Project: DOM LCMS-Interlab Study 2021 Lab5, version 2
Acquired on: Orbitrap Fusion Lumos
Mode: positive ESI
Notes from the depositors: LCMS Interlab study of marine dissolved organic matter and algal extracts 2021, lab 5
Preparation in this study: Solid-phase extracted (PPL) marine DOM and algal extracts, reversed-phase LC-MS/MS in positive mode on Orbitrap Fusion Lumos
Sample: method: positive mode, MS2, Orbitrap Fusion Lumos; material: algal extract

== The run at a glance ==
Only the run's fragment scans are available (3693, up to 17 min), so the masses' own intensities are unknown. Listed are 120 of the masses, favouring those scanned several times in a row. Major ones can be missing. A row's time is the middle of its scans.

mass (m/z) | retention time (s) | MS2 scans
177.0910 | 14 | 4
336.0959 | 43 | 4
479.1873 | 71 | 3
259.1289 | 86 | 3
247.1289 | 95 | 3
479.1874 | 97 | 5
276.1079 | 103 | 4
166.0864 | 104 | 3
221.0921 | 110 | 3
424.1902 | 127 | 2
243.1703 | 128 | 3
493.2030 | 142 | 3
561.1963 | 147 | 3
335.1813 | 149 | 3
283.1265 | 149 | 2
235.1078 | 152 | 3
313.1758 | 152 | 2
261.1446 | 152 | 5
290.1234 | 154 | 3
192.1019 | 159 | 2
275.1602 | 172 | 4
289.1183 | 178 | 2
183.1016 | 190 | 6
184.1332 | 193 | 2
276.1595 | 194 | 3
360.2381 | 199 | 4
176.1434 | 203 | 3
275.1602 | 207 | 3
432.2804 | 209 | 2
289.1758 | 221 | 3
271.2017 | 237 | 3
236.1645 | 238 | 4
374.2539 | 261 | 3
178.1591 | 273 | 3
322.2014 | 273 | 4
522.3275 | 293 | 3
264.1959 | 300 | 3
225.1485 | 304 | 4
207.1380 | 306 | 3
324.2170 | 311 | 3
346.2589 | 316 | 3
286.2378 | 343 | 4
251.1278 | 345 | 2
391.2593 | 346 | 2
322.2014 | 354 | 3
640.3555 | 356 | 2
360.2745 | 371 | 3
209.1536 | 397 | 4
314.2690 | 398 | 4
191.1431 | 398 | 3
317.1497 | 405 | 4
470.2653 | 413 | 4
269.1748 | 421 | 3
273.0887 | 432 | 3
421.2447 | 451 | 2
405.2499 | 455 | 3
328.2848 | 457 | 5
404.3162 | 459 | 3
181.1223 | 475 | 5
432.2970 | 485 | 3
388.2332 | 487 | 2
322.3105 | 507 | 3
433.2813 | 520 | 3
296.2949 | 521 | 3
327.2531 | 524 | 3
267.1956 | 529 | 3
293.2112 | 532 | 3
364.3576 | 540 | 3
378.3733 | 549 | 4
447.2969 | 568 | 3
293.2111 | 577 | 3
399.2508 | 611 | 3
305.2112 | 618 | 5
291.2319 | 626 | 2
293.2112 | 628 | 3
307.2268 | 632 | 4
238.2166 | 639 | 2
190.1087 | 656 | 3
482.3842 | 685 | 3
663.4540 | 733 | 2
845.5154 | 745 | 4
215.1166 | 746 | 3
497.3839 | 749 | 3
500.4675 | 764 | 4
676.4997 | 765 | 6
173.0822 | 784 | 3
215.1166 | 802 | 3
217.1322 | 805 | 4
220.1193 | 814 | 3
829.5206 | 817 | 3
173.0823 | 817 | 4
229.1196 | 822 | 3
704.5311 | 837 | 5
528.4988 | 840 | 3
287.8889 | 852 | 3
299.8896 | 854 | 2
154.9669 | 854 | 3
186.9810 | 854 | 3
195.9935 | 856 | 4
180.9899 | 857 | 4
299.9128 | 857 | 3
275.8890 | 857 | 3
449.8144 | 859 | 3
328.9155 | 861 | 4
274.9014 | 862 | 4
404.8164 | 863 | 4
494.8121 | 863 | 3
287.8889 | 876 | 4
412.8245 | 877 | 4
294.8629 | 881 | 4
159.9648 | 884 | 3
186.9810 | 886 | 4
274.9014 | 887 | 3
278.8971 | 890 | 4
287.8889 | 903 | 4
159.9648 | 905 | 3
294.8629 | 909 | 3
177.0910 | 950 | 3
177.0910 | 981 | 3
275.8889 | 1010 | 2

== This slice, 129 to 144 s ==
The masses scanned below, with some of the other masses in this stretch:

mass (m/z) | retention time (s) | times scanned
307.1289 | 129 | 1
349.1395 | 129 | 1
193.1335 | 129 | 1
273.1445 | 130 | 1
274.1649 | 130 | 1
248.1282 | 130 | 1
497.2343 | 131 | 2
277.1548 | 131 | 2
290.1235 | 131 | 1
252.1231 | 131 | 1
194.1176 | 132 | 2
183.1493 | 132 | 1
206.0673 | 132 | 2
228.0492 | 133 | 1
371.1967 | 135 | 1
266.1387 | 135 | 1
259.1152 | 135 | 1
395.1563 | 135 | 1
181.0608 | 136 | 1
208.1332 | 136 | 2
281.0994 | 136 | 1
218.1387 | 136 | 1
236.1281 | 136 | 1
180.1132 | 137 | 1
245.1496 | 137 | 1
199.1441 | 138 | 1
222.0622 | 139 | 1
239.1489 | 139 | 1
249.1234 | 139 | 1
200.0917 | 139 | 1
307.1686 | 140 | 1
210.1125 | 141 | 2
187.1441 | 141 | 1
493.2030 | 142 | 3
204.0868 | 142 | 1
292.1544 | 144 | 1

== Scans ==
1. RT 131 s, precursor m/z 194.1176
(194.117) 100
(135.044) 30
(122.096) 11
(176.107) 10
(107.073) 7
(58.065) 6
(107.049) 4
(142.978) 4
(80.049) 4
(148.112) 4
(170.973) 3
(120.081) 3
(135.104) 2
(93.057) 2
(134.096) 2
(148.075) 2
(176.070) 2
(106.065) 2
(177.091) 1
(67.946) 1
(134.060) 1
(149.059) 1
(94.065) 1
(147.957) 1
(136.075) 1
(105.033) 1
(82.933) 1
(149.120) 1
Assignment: Ion formula C11H16NO2+; adduct and structure open. (p = 0.99).
Fragment ions: 58.065 C3H8N+; 80.049 C5H6N+; 94.065 C6H8N+; 106.065 C7H8N+ (C4H8O2 lost); 107.049 C7H7O+ (C4H9NO lost); 107.073 C7H9N+•; 120.081 C8H10N+ (C3H6O2 lost); 122.096 C8H12N+ (C3H4O2 lost); 134.060 C8H8NO+ (C3H8O lost); 134.096 C9H12N+ (C2H4O2 lost); 135.044 C8H7O2+ (C3H9N lost); 148.075 C9H10NO+ (C2H6O lost); 148.112 C10H14N+ (CH2O2 lost); 149.059 C9H9O2+ (C2H7N lost); 176.107 C11H14NO+ (H2O lost); 177.091 C11H13O2+ (NH3 lost); 194.117 precursor

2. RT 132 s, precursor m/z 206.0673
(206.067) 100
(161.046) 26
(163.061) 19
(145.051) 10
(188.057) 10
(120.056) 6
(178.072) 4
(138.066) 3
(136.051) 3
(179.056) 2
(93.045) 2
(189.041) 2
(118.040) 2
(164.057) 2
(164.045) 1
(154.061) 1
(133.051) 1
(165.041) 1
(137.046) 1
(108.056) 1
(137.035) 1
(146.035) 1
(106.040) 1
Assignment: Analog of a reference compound (CCC(=O)c1cnc2[nH]c(N)nc(=O)c2n1); mass difference -14.0157, -CH2. (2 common, 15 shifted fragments) That gives C8H7N5O2 ([M+H]+). The link is tentative.
Fragment ions: 93.045 C5H5N2+; 118.040 C6H4N3+ (C2H4N2O2 lost); 120.056 C6H6N3+ (C2H2N2O2 lost); 133.051 C6H5N4+ (C2H3NO2 lost); 136.051 C6H6N3O+ (C2H2N2O lost); 138.066 C6H8N3O+ (C2N2O lost); 145.051 C7H5N4+ (CH3NO2 lost); 146.035 C7H4N3O+ (CH4N2O lost); 161.046 C7H5N4O+ (CH3NO lost); 163.061 C7H7N4O+ (HNCO lost); 164.057 C6H6N5O+ (C2H2O lost); 165.041 C6H5N4O2+ (C2H3N lost); 178.072 C7H8N5O+ (CO lost); 179.056 C7H7N4O2+ (HCN lost); 188.057 C8H6N5O+ (H2O lost); 189.041 C8H5N4O2+ (NH3 lost); 206.067 precursor

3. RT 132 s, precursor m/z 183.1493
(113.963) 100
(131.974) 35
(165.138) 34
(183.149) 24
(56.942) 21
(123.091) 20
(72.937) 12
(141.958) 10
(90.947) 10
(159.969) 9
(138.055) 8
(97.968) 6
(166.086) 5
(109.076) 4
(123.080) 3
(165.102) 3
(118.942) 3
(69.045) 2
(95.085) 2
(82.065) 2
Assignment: Best ion formula, uncertain: C10H19N2O+. Some main peaks are unassigned, so the spectrum may be mixed.

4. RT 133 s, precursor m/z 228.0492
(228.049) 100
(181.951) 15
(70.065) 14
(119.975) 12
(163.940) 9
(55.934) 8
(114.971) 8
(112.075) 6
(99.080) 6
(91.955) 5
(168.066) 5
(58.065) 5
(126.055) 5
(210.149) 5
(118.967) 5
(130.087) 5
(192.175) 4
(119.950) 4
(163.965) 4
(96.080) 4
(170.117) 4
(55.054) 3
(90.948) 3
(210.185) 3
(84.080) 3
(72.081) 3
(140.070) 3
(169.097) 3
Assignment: Appears at about the same time as scan 2, and together they fit one molecule, C8H7N5O2, as [M+H]+ there and [M+Na]+ here. That would make the ion C8H7N5NaO2+.

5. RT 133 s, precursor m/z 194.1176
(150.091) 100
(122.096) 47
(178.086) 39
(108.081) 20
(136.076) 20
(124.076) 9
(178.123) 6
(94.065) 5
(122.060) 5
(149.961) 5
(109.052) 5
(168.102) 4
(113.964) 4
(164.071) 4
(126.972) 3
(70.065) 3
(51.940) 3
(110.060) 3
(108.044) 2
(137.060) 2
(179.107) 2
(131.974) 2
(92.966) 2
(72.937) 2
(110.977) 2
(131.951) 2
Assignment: Ion formula C11H16NO2+; adduct and structure open. (p = 0.97).
Fragment ions: 94.065 C6H8N+; 108.081 C7H10N+ (C4H6O2 lost); 122.060 C7H8NO+ (C4H8O lost); 122.096 C8H12N+ (C3H4O2 lost); 124.076 C7H10NO+ (C4H6O lost); 136.076 C8H10NO+ (C3H6O lost); 150.091 C9H12NO+ (C2H4O lost); 168.102 C9H14NO2+ (C2H2 lost); 178.086 C10H12NO2+ (CH4 lost)

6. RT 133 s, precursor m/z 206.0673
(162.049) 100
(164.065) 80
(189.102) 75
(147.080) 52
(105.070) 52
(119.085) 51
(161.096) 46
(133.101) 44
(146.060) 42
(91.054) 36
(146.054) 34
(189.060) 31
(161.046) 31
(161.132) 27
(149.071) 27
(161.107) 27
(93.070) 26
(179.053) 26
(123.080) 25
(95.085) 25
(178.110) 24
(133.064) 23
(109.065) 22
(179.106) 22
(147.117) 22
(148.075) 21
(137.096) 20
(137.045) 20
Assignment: Ion formula C8H8N5O2+; adduct and structure open. This scan alone may not settle the call. Some main peaks are unassigned, so the spectrum may be mixed.

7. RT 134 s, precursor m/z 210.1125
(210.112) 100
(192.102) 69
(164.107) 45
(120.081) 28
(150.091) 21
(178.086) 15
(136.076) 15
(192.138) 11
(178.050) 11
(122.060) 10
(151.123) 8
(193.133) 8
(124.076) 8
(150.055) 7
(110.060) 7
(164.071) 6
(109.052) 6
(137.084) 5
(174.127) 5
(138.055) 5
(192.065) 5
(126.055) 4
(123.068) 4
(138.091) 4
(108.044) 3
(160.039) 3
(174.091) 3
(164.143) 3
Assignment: Ion formula C11H16NO3+; adduct and structure open. (p = 1.00).
Fragment ions: 108.044 C6H6NO+; 110.060 C6H8NO+; 120.081 C8H10N+ (C3H6O3 lost); 122.060 C7H8NO+ (C4H8O2 lost); 124.076 C7H10NO+ (C4H6O2 lost); 126.055 C6H8NO2+ (C5H8O lost); 136.076 C8H10NO+ (C3H6O2 lost); 138.055 C7H8NO2+ (C4H8O lost); 138.091 C8H12NO+ (C3H4O2 lost); 150.055 C8H8NO2+ (C3H8O lost); 150.091 C9H12NO+ (C2H4O2 lost); 164.071 C9H10NO2+ (C2H6O lost); 164.107 C10H14NO+ (CH2O2 lost); 174.091 C11H12NO+ (2 H2O lost); 178.086 C10H12NO2+ (CH4O lost); 192.102 C11H14NO2+ (H2O lost); 210.112 precursor

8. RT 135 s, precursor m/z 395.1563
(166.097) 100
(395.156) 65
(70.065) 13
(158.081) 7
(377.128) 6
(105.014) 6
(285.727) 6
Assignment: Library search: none. Tentative formulas, best first: C17H23N4O7+ 0.28. By mass alone: 166.097 C8H12N3O+, 158.081 C7H12NO3+, 70.065 C4H8N+.

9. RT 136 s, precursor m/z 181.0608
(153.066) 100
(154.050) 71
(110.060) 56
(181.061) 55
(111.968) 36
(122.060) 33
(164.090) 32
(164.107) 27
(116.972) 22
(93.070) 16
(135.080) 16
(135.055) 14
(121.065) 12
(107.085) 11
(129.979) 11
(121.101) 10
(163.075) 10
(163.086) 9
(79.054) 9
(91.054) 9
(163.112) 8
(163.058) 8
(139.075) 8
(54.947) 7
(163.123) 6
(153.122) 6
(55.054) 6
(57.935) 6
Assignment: Likely formula C8H8N2O3 ([M+H]+, ion C8H9N2O3+). (p = 0.77).
Fragment ions: 55.054 C4H7+; 79.054 C6H7+; 91.054 C7H7+ (CH2N2O3 lost); 93.070 C7H9+ (CN2O3 lost); 110.060 C6H8NO+ (C2HNO2 lost); 122.060 C7H8NO+ (CHNO2 lost); 135.055 C7H7N2O+ (CH2O2 lost); 153.066 C7H9N2O2+ (CO lost); 154.050 C7H8NO3+ (HCN lost); 181.061 precursor

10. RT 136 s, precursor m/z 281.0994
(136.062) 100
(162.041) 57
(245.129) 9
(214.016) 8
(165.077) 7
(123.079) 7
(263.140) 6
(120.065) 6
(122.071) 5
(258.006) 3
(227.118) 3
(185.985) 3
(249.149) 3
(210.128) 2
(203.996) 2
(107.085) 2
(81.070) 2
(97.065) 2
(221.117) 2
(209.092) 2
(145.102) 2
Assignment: [M+H]+ of C10H12N6O4; best candidate, uncertain: 3-hydroxy-2-(7H-purin-6-ylcarbamoylamino)butanoic acid, CC(O)C(NC(=O)Nc1ncnc2nc[nH]c12)C(=O)O. (p = 0.62).
Fragment ions: 120.065 C4H10NO3+; 122.071 C6H8N3+; 136.062 C5H6N5+; 162.041 C6H4N5O+; 165.077 C7H9N4O+
Possible structures for C10H12N6O4 [M+H]+ (probability): 62% 3-hydroxy-2-(7H-purin-6-ylcarbamoylamino)butanoic acid, CC(O)C(NC(=O)Nc1ncnc2nc[nH]c12)C(=O)O; 38% not listed

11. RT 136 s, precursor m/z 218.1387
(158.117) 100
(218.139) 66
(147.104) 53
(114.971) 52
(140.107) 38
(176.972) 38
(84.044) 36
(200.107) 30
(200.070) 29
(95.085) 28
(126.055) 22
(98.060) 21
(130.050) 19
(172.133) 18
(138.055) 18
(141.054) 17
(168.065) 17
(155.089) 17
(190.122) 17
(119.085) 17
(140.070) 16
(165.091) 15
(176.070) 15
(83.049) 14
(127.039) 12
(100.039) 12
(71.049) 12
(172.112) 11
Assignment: Ion formula C10H20NO4+; adduct and structure open. (p = 1.00). Likely class: Carboxylic acids and derivatives.
Fragment ions: 71.049 C4H7O+; 83.049 C5H7O+; 84.044 C4H6NO+; 95.085 C7H11+; 98.060 C5H8NO+; 100.039 C4H6NO2+; 119.085 C9H11+; 130.050 C5H8NO3+ (C5H12O lost); 138.055 C7H8NO2+; 140.070 C7H10NO2+; 140.107 C8H14NO+ (C2H6O3 lost); 141.054 C7H9O3+; 147.104 C10H13N+•; 158.117 C8H16NO2+ (C2H4O2 lost); 165.091 C10H13O2+ (2 H2O + NH3 lost); 172.133 C9H18NO2+ (CH2O2 lost); 218.139 precursor

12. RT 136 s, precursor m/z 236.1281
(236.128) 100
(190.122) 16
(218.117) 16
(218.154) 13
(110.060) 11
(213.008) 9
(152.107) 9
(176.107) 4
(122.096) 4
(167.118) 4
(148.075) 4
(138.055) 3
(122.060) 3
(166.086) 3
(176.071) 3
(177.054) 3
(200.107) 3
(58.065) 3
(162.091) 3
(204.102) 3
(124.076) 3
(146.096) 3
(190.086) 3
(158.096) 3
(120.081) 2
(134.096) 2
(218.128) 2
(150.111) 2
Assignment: Likely formula C13H17NO3 ([M+H]+, ion C13H18NO3+). (p = 0.72).
Fragment ions: 58.065 C3H8N+; 110.060 C6H8NO+; 120.081 C8H10N+; 122.060 C7H8NO+; 122.096 C8H12N+; 124.076 C7H10NO+; 134.096 C9H12N+; 138.055 C7H8NO2+ (C6H10O lost); 146.096 C10H12N+ (C3H6O3 lost); 148.075 C9H10NO+ (C4H8O2 lost); 152.107 C9H14NO+ (C4H4O2 lost); 158.096 C11H12N+ (C2H6O3 lost); 162.091 C10H12NO+ (C3H6O2 lost); 166.086 C9H12NO2+ (C4H6O lost); 176.071 C10H10NO2+ (C3H8O lost); 176.107 C11H14NO+ (C2H4O2 lost); 177.054 C10H9O3+ (C3H9N lost); 190.086 C11H12NO2+ (C2H6O lost); 190.122 C12H16NO+ (CH2O2 lost); 200.107 C13H14NO+ (2 H2O lost); 204.102 C12H14NO2+ (CH4O lost); 218.117 C13H16NO2+ (H2O lost); 236.128 precursor

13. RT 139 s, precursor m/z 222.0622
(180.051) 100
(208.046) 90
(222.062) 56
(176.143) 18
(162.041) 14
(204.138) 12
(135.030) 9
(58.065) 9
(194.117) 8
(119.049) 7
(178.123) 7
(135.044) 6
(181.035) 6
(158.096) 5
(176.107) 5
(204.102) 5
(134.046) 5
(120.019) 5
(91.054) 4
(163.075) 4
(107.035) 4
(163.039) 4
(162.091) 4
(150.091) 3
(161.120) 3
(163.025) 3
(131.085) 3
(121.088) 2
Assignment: Tentatively COC(=O)c1cnc2nc(N)[nH]c(=O)c2n1 or a related isomer (C8H7N5O3, [M+H]+). (p = 0.50). Likely class: Pteridines and derivatives.
Fragment ions: 107.035 C4H3N4+; 134.046 C5H4N5+ (C3H4O3 lost); 135.030 C5H3N4O+ (C3H5NO2 lost); 162.041 C6H4N5O+ (C2H4O2 lost); 180.051 C6H6N5O2+ (C2H2O lost); 181.035 C6H5N4O3+ (C2H3N lost); 208.046 C7H6N5O3+ (CH2 lost); 222.062 precursor
Possible structures for C8H7N5O3 [M+H]+ (probability): 33% COC(=O)c1cnc2nc(N)[nH]c(=O)c2n1; 67% not listed

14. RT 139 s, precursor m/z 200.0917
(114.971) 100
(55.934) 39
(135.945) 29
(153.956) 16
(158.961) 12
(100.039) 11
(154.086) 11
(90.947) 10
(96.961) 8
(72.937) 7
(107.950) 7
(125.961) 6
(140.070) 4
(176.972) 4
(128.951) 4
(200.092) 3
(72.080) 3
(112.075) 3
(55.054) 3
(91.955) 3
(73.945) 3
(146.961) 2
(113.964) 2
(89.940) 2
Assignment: Best ion formula, uncertain: C9H14NO4+. The call may need more than this one scan. Some main peaks are unassigned, so the spectrum may be mixed.

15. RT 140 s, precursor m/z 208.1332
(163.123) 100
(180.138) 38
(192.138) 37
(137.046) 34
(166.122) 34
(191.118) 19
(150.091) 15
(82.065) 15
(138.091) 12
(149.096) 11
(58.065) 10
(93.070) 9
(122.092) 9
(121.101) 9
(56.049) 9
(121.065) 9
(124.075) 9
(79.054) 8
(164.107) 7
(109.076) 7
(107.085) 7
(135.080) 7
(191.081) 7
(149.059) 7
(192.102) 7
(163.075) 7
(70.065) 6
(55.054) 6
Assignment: Best ion formula, uncertain: C12H18NO2+.

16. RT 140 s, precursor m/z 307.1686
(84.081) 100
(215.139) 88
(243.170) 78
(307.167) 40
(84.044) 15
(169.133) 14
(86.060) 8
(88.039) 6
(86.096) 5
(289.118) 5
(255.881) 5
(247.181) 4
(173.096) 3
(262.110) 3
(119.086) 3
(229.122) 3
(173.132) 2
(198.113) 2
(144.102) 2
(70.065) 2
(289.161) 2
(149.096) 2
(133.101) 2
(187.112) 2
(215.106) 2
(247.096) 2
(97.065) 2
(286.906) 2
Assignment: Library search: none. Tentative formulas, best first: C13H27N2O4S+ 0.86. If right, neutral C13H26N2O4S, [M+H]+. Under C13H27N2O4S+: assigned product ions: 243.170 C12H23N2O3+, 215.139 C10H19N2O3+, 169.133 C9H17N2O+, 88.039 C3H6NO2+, 86.096 C5H12N+, 86.060 C4H8NO+, 84.081 C5H10N+, 84.044 C4H6NO+.

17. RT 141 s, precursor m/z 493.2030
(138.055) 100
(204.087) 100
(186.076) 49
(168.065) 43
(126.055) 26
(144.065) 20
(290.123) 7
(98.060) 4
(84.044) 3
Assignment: Likely formula C20H32N2O12 ([M+H]+, ion C20H33N2O12+). (p = 0.93).
Fragment ions: 126.055 C6H8NO2+; 138.055 C7H8NO2+; 144.065 C6H10NO3+; 168.065 C8H10NO3+; 186.076 C8H12NO4+; 204.087 C8H14NO5+; 290.123 C12H20NO7+

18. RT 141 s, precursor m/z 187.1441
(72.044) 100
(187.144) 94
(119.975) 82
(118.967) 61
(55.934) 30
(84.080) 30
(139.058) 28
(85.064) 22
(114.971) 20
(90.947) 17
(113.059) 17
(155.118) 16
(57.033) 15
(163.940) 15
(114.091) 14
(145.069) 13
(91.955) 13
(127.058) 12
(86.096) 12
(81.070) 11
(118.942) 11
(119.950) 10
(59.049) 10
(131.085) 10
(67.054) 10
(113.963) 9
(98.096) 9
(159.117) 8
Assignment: Best ion formula, uncertain: C9H19N2O2+.

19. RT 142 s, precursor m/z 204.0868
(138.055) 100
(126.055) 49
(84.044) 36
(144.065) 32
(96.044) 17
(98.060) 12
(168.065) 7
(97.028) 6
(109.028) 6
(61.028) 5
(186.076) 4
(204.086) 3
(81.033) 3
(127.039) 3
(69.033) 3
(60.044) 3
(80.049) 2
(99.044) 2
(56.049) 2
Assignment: Ion formula C8H14NO5+; adduct and structure open. (p = 1.00). Likely class: Organooxygen compounds.
Fragment ions: 61.028 C2H5O2+; 84.044 C4H6NO+; 96.044 C5H6NO+; 97.028 C5H5O2+; 98.060 C5H8NO+; 109.028 C6H5O2+; 126.055 C6H8NO2+ (C2H6O3 lost); 138.055 C7H8NO2+; 144.065 C6H10NO3+ (C2H4O2 lost); 168.065 C8H10NO3+ (2 H2O lost); 186.076 C8H12NO4+ (H2O lost); 204.086 precursor

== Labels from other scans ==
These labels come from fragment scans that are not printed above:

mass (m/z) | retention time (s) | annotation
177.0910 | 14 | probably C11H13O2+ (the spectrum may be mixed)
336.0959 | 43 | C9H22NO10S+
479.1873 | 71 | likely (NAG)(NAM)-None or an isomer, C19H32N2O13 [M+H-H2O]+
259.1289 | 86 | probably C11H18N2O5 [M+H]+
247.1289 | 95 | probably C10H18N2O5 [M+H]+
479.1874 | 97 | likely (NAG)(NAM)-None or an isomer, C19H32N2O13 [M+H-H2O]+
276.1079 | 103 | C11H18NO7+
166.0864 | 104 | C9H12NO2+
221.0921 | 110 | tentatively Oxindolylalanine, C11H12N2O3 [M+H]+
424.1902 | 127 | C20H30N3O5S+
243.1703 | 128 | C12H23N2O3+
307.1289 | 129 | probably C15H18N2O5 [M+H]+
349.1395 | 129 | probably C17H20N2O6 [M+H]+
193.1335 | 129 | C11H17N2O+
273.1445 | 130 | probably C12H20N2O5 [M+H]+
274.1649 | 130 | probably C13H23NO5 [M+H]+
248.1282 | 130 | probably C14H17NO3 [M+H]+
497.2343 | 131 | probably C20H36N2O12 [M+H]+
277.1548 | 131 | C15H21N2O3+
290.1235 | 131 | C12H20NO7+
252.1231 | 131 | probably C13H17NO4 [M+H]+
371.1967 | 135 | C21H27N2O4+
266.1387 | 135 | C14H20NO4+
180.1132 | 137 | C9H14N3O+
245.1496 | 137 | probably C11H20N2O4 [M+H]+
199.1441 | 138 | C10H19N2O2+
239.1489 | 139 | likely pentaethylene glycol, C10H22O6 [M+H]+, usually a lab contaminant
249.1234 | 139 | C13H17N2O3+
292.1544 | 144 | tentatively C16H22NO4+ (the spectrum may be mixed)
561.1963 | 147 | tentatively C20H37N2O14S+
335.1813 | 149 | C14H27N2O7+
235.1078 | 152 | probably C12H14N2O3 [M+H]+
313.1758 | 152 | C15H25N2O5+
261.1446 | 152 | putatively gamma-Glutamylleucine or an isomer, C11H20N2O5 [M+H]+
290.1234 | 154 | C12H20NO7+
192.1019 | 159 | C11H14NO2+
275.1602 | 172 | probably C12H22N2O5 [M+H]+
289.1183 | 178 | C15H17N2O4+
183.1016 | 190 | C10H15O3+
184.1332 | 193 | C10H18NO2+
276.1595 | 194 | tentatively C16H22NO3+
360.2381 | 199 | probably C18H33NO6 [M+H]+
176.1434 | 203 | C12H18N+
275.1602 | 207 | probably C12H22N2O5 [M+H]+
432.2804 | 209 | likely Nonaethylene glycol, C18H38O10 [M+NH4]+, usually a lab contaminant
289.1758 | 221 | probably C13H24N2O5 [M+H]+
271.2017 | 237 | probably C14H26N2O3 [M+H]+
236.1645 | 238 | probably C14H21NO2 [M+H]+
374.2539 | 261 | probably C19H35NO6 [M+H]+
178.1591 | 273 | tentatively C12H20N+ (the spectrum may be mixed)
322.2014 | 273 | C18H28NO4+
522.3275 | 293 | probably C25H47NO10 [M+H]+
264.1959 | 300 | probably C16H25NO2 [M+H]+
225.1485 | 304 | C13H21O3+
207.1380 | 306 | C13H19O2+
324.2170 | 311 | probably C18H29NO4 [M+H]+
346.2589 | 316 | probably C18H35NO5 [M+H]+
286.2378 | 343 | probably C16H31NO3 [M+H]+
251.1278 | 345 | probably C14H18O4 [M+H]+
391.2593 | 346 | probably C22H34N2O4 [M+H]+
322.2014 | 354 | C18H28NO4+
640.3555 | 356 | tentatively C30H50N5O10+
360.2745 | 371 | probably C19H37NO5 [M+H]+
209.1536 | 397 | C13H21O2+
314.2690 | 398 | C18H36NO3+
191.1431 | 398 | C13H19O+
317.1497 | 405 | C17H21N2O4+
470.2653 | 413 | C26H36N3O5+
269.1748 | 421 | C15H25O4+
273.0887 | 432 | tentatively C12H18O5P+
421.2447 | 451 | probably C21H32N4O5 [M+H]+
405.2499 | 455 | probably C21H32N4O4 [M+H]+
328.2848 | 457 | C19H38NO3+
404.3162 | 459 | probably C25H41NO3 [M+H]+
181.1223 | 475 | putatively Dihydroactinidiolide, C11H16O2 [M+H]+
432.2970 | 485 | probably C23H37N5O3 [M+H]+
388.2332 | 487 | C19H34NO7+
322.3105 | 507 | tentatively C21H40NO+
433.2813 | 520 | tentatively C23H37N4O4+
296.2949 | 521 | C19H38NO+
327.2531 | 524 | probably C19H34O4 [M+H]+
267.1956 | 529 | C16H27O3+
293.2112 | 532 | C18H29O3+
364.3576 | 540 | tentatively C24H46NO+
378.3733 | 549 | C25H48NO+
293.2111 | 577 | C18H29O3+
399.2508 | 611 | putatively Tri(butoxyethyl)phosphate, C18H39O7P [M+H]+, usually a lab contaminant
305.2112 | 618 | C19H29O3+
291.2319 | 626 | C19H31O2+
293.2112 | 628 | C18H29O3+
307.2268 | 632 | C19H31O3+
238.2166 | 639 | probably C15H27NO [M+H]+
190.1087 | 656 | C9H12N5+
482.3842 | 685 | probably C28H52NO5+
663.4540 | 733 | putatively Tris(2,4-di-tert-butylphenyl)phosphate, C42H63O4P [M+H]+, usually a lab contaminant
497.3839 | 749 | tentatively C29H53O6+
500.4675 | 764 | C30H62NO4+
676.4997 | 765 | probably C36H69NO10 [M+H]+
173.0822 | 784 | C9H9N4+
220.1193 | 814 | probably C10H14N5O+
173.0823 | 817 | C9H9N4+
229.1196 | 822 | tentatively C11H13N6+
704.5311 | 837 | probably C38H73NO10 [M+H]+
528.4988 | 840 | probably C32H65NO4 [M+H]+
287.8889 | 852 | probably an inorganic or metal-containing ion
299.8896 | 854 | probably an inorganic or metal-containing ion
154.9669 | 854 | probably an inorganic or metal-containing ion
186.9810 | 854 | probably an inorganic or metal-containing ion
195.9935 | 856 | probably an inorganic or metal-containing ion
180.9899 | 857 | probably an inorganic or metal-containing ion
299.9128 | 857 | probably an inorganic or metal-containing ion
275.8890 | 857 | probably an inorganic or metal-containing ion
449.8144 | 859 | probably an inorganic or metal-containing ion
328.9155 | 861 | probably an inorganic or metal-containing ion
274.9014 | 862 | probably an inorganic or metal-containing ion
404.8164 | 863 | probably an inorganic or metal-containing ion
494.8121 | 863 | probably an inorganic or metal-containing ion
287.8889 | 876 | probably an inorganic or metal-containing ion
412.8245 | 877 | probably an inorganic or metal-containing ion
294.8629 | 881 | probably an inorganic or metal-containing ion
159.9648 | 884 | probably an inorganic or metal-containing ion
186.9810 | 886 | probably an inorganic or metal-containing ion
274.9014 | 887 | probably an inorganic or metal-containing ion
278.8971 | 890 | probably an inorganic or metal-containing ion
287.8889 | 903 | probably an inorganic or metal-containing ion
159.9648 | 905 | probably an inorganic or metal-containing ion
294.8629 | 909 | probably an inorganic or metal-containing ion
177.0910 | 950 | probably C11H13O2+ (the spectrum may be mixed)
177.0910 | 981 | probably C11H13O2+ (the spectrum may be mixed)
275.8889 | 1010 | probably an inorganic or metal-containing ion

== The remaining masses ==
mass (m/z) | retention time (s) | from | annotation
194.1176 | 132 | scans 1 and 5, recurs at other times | C11H16NO2+ (perhaps background, or a peak's tail)
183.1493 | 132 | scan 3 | tentatively C10H19N2O+ (the spectrum may be mixed)
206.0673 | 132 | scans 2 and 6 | probably C8H7N5O2 [M+H]+
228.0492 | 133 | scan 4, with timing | probably [M+Na]+ of the molecule that gives 206.0673 (C8H7N5O2)
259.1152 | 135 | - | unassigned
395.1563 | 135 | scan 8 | unassigned
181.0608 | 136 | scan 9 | probably C8H8N2O3 [M+H]+
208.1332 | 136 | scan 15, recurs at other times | tentatively C12H18NO2+ (perhaps background, or a peak's tail)
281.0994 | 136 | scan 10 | tentatively 3-hydroxy-2-(7H-purin-6-ylcarbamoylamino)butanoic acid, C10H12N6O4 [M+H]+
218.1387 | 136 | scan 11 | C10H20NO4+
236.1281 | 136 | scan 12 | probably C13H17NO3 [M+H]+
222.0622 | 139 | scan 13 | tentatively COC(=O)c1cnc2nc(N)[nH]c(=O)c2n1 or an isomer, C8H7N5O3 [M+H]+
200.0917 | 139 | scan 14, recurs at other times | tentatively C9H14NO4+ (the spectrum may be mixed) (perhaps background, or a peak's tail)
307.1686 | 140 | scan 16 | unassigned
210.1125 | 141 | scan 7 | C11H16NO3+
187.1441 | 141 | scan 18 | tentatively C9H19N2O2+
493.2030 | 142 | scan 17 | probably C20H32N2O12 [M+H]+
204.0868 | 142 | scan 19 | C8H14NO5+
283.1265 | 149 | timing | probably [M+Na]+ of the molecule that gives 261.1446 (putatively gamma-Glutamylleucine or an isomer)
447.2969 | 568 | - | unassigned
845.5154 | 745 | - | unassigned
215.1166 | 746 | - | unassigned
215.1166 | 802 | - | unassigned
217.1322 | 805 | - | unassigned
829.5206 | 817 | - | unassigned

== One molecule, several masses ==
- At 132 s, 2 masses probably come from one molecule, C8H7N5O2: 206.0673 [M+H]+ and 228.0492 [M+Na]+.
- At 152 s, 2 masses probably come from one molecule, putatively gamma-Glutamylleucine or an isomer (C11H20N2O5): 261.1446 [M+H]+ and 283.1265 [M+Na]+.